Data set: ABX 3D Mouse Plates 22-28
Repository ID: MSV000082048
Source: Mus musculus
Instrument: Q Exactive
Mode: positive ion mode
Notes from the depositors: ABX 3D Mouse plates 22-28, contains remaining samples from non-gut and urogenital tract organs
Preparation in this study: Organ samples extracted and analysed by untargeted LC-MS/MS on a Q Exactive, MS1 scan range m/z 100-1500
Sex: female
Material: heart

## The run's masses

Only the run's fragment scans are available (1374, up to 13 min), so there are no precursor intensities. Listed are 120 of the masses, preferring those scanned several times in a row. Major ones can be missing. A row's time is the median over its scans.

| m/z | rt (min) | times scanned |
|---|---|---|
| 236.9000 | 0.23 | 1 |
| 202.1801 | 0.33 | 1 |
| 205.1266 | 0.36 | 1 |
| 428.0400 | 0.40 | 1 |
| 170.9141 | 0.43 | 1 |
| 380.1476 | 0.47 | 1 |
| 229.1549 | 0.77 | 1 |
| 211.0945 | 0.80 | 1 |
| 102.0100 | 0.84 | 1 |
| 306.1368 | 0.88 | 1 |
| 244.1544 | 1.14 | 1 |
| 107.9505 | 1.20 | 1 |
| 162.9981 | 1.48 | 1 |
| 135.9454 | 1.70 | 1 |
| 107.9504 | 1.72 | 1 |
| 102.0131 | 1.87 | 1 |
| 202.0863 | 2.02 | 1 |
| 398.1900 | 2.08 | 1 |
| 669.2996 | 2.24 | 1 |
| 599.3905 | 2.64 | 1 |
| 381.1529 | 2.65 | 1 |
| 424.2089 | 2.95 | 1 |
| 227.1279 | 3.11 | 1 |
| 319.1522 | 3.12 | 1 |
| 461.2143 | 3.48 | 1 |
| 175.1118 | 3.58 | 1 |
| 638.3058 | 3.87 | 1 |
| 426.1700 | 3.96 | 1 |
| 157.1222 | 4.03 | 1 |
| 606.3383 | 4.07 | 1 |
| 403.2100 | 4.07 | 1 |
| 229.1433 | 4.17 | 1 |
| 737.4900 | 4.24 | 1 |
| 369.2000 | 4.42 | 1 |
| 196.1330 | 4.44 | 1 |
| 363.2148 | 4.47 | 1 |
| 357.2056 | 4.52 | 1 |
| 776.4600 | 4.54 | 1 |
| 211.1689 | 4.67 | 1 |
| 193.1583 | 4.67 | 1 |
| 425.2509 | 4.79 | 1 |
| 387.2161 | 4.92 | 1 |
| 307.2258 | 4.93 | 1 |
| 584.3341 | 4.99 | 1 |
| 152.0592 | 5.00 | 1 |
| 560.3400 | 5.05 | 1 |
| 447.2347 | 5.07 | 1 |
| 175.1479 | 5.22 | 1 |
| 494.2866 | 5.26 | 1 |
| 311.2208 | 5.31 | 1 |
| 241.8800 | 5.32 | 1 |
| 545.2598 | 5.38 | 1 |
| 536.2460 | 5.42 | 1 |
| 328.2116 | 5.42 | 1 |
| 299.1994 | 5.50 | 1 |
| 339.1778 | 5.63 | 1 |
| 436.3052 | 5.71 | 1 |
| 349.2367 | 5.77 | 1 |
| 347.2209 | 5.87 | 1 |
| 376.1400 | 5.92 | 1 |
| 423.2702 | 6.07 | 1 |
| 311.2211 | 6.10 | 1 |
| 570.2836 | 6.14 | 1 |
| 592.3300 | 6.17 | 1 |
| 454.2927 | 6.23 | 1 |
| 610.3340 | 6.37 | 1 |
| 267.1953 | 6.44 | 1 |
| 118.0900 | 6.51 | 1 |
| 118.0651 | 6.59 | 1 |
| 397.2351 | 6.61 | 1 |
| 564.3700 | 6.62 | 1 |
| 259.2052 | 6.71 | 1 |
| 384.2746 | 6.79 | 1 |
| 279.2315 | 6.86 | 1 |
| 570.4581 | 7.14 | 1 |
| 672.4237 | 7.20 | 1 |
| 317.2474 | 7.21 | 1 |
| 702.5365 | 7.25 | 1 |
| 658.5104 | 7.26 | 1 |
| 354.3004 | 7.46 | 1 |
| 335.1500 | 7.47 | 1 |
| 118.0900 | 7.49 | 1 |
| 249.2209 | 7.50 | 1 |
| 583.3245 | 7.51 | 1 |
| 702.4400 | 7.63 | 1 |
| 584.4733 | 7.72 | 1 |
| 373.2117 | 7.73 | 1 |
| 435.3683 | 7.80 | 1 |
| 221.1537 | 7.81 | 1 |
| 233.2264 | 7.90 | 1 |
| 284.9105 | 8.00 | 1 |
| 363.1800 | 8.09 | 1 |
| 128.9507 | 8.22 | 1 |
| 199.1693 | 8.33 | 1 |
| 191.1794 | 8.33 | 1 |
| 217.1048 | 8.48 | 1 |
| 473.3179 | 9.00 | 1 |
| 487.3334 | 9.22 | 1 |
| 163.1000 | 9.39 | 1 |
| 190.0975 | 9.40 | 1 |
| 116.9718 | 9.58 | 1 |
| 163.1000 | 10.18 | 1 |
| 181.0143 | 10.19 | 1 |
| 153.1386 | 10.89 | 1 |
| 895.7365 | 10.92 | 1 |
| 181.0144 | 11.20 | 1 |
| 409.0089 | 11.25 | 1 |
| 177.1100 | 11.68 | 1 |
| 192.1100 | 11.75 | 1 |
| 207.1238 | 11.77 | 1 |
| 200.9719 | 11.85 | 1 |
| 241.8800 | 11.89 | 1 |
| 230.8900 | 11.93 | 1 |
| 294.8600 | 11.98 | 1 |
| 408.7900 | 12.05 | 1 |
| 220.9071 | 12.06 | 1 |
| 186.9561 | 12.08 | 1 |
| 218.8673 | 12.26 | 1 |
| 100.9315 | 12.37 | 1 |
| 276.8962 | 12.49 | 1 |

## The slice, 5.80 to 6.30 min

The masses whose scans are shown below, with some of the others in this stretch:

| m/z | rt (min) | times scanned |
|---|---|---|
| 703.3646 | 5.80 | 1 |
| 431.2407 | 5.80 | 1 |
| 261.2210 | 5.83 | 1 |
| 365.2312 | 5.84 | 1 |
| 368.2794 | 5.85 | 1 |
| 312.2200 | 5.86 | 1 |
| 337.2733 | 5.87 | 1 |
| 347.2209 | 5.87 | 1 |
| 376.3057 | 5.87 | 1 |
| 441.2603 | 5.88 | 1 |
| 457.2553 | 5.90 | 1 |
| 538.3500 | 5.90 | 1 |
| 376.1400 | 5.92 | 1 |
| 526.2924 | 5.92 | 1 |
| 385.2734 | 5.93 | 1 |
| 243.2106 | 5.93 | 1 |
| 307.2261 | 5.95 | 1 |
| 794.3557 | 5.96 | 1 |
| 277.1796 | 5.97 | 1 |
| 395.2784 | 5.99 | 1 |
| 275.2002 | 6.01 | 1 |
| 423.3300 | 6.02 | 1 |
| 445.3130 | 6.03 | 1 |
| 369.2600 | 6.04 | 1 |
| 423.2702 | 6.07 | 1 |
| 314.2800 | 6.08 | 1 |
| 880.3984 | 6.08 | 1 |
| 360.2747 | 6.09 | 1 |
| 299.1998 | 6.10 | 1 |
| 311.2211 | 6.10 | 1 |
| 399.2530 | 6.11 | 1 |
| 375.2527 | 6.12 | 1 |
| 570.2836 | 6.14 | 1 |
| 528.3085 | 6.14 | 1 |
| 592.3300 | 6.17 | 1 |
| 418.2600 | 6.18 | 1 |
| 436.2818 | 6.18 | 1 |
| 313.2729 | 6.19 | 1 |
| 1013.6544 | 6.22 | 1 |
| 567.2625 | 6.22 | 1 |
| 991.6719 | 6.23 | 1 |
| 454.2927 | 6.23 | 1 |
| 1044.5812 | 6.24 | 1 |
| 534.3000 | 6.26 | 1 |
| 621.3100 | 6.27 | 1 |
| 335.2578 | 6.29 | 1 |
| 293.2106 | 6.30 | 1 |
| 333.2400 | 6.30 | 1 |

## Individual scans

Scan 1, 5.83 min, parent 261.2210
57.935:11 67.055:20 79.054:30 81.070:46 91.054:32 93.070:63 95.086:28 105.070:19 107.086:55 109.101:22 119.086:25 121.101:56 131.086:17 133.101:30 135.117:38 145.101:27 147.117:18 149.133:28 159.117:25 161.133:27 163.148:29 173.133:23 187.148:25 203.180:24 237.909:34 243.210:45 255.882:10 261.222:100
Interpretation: Composition C18H29O+; not identified further.
Peaks: 67.055: C5H7+ | 79.054: C6H7+ | 81.070: C6H9+ | 91.054: C7H7+ | 93.070: C7H9+ | 95.086: C7H11+ | 105.070: C8H9+ | 107.086: C8H11+ | 109.101: C8H13+ | 119.086: C9H11+ | 121.101: C9H13+ | 131.086: C10H11+ | 133.101: C10H13+ | 135.117: C10H15+ | 145.101: C11H13+ | 147.117: C11H15+ | 149.133: C11H17+ | 159.117: C12H15+ | 161.133: C12H17+ | 163.148: C12H19+ (C6H10O lost) | 173.133: C13H17+ (C5H12O lost) | 187.148: C14H19+ (C4H10O lost) | 203.180: C15H23+ (C3H6O lost) | 243.210: C18H27+ (H2O lost) | 261.222: C18H29O+ (precursor)

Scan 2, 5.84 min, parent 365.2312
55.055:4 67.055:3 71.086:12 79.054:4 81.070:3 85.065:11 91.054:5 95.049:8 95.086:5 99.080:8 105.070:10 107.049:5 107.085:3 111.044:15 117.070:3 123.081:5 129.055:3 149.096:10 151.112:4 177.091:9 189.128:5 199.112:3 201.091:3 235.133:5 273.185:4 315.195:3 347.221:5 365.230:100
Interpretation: Formula only (level 4): ion C21H33O5+; adduct uncertain.
Peaks: 55.055: C4H7+ | 67.055: C5H7+ | 71.086: C5H11+ | 79.054: C6H7+ | 81.070: C6H9+ | 85.065: C5H9O+ | 91.054: C7H7+ | 95.049: C6H7O+ | 95.086: C7H11+ | 99.080: C6H11O+ | 105.070: C8H9+ | 107.049: C7H7O+ | 107.085: C8H11+ | 111.044: C6H7O2+ | 117.070: C9H9+ | 123.081: C8H11O+ | 129.055: C6H9O3+ | 149.096: C10H13O+ | 151.112: C10H15O+ | 177.091: C11H13O2+ | 189.128: C13H17O+ | 199.112: C14H15O+ | 235.133: C14H19O3+ | 273.185: C18H25O2+ (C3H8O3 lost) | 315.195: C20H27O3+ | 347.221: C21H31O4+ (H2O lost) | 365.230: C21H33O5+ (precursor)

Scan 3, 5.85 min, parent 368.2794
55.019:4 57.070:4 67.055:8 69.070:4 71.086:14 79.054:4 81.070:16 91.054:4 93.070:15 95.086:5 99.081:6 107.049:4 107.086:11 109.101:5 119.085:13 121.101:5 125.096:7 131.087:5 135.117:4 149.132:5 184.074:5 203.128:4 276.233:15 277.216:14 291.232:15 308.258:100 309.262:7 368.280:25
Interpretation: Composition C21H38NO4+; not identified further.
Peaks: 55.019: C3H3O+ | 57.070: C4H9+ | 67.055: C5H7+ | 69.070: C5H9+ | 71.086: C5H11+ | 79.054: C6H7+ | 81.070: C6H9+ | 91.054: C7H7+ | 93.070: C7H9+ | 95.086: C7H11+ | 99.081: C6H11O+ | 107.049: C7H7O+ | 107.086: C8H11+ | 109.101: C8H13+ | 119.085: C9H11+ | 121.101: C9H13+ | 125.096: C8H13O+ | 135.117: C10H15+ | 149.132: C11H17+ | 276.233: C18H30NO+ (C3H8O3 lost) | 277.216: C18H29O2+ (C3H9NO2 lost) | 291.232: C19H31O2+ (C2H7NO2 lost) | 308.258: C19H34NO2+ (C2H4O2 lost) | 368.280: C21H38NO4+ (precursor)

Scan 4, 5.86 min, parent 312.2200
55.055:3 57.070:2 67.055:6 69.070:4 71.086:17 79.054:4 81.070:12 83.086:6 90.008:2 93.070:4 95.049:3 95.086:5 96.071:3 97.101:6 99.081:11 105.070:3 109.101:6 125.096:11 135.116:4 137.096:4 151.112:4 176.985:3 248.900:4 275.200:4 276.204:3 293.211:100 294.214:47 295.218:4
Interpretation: Fragments with one fitting formula: 109.101 C8H13+, 99.081 C6H11O+, 97.101 C7H13+, 83.086 C6H11+, 81.070 C6H9+, 71.086 C5H11+, 67.055 C5H7+. No confident formula. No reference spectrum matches.

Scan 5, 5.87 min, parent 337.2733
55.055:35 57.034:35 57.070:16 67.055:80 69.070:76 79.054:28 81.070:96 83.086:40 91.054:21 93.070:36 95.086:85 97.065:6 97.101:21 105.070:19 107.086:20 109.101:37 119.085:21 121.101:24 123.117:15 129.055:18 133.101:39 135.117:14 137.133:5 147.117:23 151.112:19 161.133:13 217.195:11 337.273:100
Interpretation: Composition C21H37O3+; not identified further.
Peaks: 55.055: C4H7+ | 57.034: C3H5O+ | 57.070: C4H9+ | 67.055: C5H7+ | 69.070: C5H9+ | 79.054: C6H7+ | 81.070: C6H9+ | 83.086: C6H11+ | 91.054: C7H7+ | 93.070: C7H9+ | 95.086: C7H11+ | 97.065: C6H9O+ | 97.101: C7H13+ | 105.070: C8H9+ | 107.086: C8H11+ | 109.101: C8H13+ | 119.085: C9H11+ | 121.101: C9H13+ | 123.117: C9H15+ | 129.055: C6H9O3+ | 133.101: C10H13+ | 135.117: C10H15+ | 137.133: C10H17+ | 147.117: C11H15+ | 151.112: C10H15O+ | 161.133: C12H17+ | 217.195: C16H25+ | 337.273: C21H37O3+ (precursor)

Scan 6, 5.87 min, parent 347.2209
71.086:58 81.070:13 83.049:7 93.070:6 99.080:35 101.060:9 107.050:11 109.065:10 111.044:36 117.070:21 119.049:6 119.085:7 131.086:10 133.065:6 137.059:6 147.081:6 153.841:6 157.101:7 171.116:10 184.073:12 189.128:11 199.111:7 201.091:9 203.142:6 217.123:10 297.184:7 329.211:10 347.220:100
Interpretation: Composition C21H31O4+; not identified further.
Peaks: 71.086: C5H11+ | 81.070: C6H9+ | 83.049: C5H7O+ | 93.070: C7H9+ | 99.080: C6H11O+ | 101.060: C5H9O2+ | 107.050: C7H7O+ | 109.065: C7H9O+ | 111.044: C6H7O2+ | 117.070: C9H9+ | 119.049: C8H7O+ | 119.085: C9H11+ | 131.086: C10H11+ | 133.065: C9H9O+ | 137.059: C8H9O2+ | 147.081: C10H11O+ | 157.101: C12H13+ | 171.116: C13H15+ | 189.128: C13H17O+ | 199.111: C14H15O+ | 201.091: C13H13O2+ | 203.142: C14H19O+ | 217.123: C14H17O2+ | 297.184: C20H25O2+ | 329.211: C21H29O3+ (H2O lost) | 347.220: C21H31O4+ (precursor)

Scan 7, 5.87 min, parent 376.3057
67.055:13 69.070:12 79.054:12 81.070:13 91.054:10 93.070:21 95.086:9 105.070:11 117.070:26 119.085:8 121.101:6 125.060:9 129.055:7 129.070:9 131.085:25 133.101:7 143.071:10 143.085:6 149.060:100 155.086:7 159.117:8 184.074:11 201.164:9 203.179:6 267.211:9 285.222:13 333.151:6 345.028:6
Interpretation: Candidate ion formulas, none certain: C20H42NO5+, score 0.75. The first would be C20H38O5 as [M+NH4]+. If C20H42NO5+: fragment formulas: 203.179 C15H23+, 201.164 C15H21+, 159.117 C12H15+, 155.086 C12H11+, 149.060 C9H9O2+, 143.085 C11H11+, 143.071 C7H11O3+, 133.101 C10H13+, 131.085 C10H11+, 129.070 C10H9+, 129.055 C6H9O3+, 125.060 C7H9O2+, 121.101 C9H13+, 119.085 C9H11+, 117.070 C9H9+, 105.070 C8H9+, 95.086 C7H11+, 93.070 C7H9+, 91.054 C7H7+, 81.070 C6H9+, 79.054 C6H7+, 69.070 C5H9+, 67.055 C5H7+. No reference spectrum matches.

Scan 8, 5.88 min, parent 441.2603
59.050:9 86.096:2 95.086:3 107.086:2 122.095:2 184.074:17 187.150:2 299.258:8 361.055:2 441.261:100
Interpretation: Fragments with one fitting formula: 107.086 C8H11+, 95.086 C7H11+, 86.096 C5H12N+, 59.050 C3H7O+. No confident formula. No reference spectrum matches.

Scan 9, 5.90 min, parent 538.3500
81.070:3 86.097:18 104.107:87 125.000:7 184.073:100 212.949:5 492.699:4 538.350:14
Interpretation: Lipid LPC 18:1;O (C26H52NO8P, [M+H]+); chains and positions are not fixed.
Peaks: 86.097: C5H12N+ | 104.107: C5H14NO+ | 125.000: C2H6O4P+ | 184.073: C5H15NO4P+ | 538.350: C26H53NO8P+ (precursor)

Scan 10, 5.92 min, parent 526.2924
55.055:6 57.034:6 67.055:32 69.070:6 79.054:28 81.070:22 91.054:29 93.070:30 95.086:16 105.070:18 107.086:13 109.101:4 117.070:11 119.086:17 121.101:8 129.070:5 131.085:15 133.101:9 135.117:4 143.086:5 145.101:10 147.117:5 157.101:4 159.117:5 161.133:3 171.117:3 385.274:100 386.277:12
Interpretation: LPE 22:6, C27H44NO7P, [M+H]+; lysophosphatidylethanolamine by its class-specific fragments.
Peaks: 55.055: C4H7+ | 57.034: C3H5O+ | 67.055: C5H7+ | 69.070: C5H9+ | 79.054: C6H7+ | 81.070: C6H9+ | 91.054: C7H7+ | 93.070: C7H9+ | 95.086: C7H11+ | 105.070: C8H9+ | 107.086: C8H11+ | 109.101: C8H13+ | 117.070: C9H9+ | 119.086: C9H11+ | 121.101: C9H13+ | 129.070: C10H9+ | 131.085: C10H11+ | 133.101: C10H13+ | 143.086: C11H11+ | 145.101: C11H13+ | 147.117: C11H15+ | 157.101: C12H13+ | 159.117: C12H15+ | 385.274: C25H37O3+

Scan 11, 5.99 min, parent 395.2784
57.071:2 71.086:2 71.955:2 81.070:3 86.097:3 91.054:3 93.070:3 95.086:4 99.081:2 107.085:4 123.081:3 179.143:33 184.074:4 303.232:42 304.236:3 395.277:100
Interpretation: Tentative composition C23H39O5+. Another ion of the same compound would help confirm this.
Peaks: 57.071: C4H9+ | 71.086: C5H11+ | 81.070: C6H9+ | 91.054: C7H7+ | 93.070: C7H9+ | 95.086: C7H11+ | 99.081: C6H11O+ | 107.085: C8H11+ | 123.081: C8H11O+ | 179.143: C12H19O+ | 303.232: C20H31O2+ (C3H8O3 lost) | 395.277: C23H39O5+ (precursor)

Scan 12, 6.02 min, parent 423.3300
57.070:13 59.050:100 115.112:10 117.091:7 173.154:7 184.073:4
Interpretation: Composition C22H47O7+; not identified further.
Peaks: 57.070: C4H9+ | 59.050: C3H7O+ | 115.112: C7H15O+ | 117.091: C6H13O2+ | 173.154: C10H21O2+
Ranked candidates for C22H46O7 [M+H]+: CCCCOCC(C)OCC(C)OCC(C)OCC(C)OCC(C)OCC(C)O, p=0.23 | CCCCOC(C)COC(C)COC(C)COC(C)COC(C)COC(C)CO, p=0.06 | CC(C)COC(C)COC(C)COC(C)COC(C)COC(C)COC(C)CO, p=0.05 | something else, p=0.66

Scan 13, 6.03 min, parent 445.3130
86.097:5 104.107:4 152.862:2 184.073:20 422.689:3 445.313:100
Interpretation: Fragments with one fitting formula: 104.107 C5H14NO+, 86.097 C5H12N+. No confident formula. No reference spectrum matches.

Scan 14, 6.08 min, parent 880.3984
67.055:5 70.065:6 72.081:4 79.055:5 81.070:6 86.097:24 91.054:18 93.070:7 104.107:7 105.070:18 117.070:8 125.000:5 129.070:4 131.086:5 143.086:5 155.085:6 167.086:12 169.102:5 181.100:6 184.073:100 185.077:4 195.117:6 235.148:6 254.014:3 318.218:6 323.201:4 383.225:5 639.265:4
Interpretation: Fragments with one fitting formula: 155.085 C12H11+, 143.086 C11H11+, 131.086 C10H11+, 117.070 C9H9+, 105.070 C8H9+, 104.107 C5H14NO+, 93.070 C7H9+, 91.054 C7H7+, 86.097 C5H12N+, 81.070 C6H9+, 79.055 C6H7+, 70.065 C4H8N+, 67.055 C5H7+. No confident formula. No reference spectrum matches.

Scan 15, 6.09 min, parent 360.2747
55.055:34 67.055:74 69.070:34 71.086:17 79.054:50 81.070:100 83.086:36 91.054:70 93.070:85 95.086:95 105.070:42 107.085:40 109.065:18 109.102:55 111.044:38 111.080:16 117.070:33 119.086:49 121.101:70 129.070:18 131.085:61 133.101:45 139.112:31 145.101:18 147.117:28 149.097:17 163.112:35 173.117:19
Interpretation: C19H38NO5+; most likely C19H34O5 as [M+NH4]+. No structure assigned. Class: Fatty Acyls.
Peaks: 55.055: C4H7+ | 67.055: C5H7+ | 69.070: C5H9+ | 71.086: C5H11+ | 79.054: C6H7+ | 81.070: C6H9+ | 83.086: C6H11+ | 91.054: C7H7+ | 93.070: C7H9+ | 95.086: C7H11+ | 105.070: C8H9+ | 107.085: C8H11+ | 109.065: C7H9O+ | 109.102: C8H13+ | 111.044: C6H7O2+ | 111.080: C7H11O+ | 117.070: C9H9+ | 119.086: C9H11+ | 121.101: C9H13+ | 129.070: C10H9+ | 131.085: C10H11+ | 133.101: C10H13+ | 139.112: C9H15O+ | 145.101: C11H13+ | 147.117: C11H15+ | 149.097: C10H13O+ | 163.112: C11H15O+ | 173.117: C9H17O3+

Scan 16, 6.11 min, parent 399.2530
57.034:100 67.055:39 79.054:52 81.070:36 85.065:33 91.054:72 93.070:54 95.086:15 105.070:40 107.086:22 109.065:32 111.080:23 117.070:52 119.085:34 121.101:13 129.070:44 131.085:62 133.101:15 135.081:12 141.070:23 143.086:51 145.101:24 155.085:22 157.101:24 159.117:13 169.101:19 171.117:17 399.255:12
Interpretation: Composition C25H35O4+; not identified further.
Peaks: 57.034: C3H5O+ | 67.055: C5H7+ | 79.054: C6H7+ | 81.070: C6H9+ | 85.065: C5H9O+ | 91.054: C7H7+ | 93.070: C7H9+ | 95.086: C7H11+ | 105.070: C8H9+ | 107.086: C8H11+ | 109.065: C7H9O+ | 111.080: C7H11O+ | 117.070: C9H9+ | 119.085: C9H11+ | 121.101: C9H13+ | 129.070: C10H9+ | 131.085: C10H11+ | 133.101: C10H13+ | 135.081: C9H11O+ | 141.070: C11H9+ | 143.086: C11H11+ | 145.101: C11H13+ | 155.085: C12H11+ | 157.101: C12H13+ | 159.117: C12H15+ | 169.101: C13H13+ | 171.117: C13H15+ | 399.255: C25H35O4+ (precursor)

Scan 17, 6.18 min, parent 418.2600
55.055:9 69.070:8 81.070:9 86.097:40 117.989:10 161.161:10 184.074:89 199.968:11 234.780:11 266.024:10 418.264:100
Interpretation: Fragments with one fitting formula: 86.097 C5H12N+, 81.070 C6H9+, 69.070 C5H9+, 55.055 C4H7+. Candidate ion formulas, none certain: C24H36NO5+, score 0.10. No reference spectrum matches.

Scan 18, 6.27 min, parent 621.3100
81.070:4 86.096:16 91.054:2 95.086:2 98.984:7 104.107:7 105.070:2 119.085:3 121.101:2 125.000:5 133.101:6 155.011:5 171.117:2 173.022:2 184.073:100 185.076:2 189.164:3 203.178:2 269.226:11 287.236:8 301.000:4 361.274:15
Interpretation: Fragments with one fitting formula: 133.101 C10H13+, 104.107 C5H14NO+, 86.096 C5H12N+. No confident formula. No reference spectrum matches.

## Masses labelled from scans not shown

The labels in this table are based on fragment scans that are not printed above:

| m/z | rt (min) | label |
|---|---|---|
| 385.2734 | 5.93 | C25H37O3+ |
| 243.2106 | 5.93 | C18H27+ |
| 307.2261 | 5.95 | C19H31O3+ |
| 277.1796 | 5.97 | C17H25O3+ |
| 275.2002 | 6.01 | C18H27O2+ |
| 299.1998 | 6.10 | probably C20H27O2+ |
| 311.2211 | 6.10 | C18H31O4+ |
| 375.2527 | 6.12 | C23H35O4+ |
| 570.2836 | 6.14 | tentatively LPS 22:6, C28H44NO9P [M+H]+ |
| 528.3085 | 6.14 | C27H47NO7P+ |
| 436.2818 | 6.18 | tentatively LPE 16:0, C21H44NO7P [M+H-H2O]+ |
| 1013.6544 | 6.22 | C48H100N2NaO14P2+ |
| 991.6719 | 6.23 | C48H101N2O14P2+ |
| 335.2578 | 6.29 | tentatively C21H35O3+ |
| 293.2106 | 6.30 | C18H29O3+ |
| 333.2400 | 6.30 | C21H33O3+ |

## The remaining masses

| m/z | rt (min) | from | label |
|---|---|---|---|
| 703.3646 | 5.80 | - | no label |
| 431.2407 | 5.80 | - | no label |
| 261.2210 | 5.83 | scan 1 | C18H29O+ |
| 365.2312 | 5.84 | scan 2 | C21H33O5+ |
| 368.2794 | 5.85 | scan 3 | C21H38NO4+ |
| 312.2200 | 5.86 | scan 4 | no label |
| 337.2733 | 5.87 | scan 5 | C21H37O3+ |
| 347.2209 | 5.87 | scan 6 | C21H31O4+ |
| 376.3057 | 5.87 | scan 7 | no label |
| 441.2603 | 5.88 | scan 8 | no label |
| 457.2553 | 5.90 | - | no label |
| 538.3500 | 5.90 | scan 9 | LPC 18:1;O, C26H52NO8P [M+H]+ |
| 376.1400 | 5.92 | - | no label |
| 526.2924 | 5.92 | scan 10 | LPE 22:6, C27H44NO7P [M+H]+ |
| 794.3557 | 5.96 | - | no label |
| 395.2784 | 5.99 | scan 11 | tentatively C23H39O5+ |
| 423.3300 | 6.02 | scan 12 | C22H47O7+ |
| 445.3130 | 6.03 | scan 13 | no label |
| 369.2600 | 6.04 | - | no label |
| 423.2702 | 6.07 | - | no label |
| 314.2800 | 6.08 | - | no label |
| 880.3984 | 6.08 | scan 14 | no label |
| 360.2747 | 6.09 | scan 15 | probably C19H34O5 [M+NH4]+ |
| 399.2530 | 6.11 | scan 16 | C25H35O4+ |
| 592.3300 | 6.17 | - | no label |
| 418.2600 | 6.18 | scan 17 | no label |
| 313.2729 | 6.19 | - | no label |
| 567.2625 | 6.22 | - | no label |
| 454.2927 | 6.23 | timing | probably [M+H]+ of the molecule that gives 436.2818 (tentatively LPE 16:0) |
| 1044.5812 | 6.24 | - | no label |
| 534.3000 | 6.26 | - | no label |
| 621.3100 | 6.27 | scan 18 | no label |

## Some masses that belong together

- At 6.18 min, 2 masses probably come from one molecule, tentatively LPE 16:0 (C21H44NO7P): 436.2818 [M+H-H2O]+ and 454.2927 [M+H]+.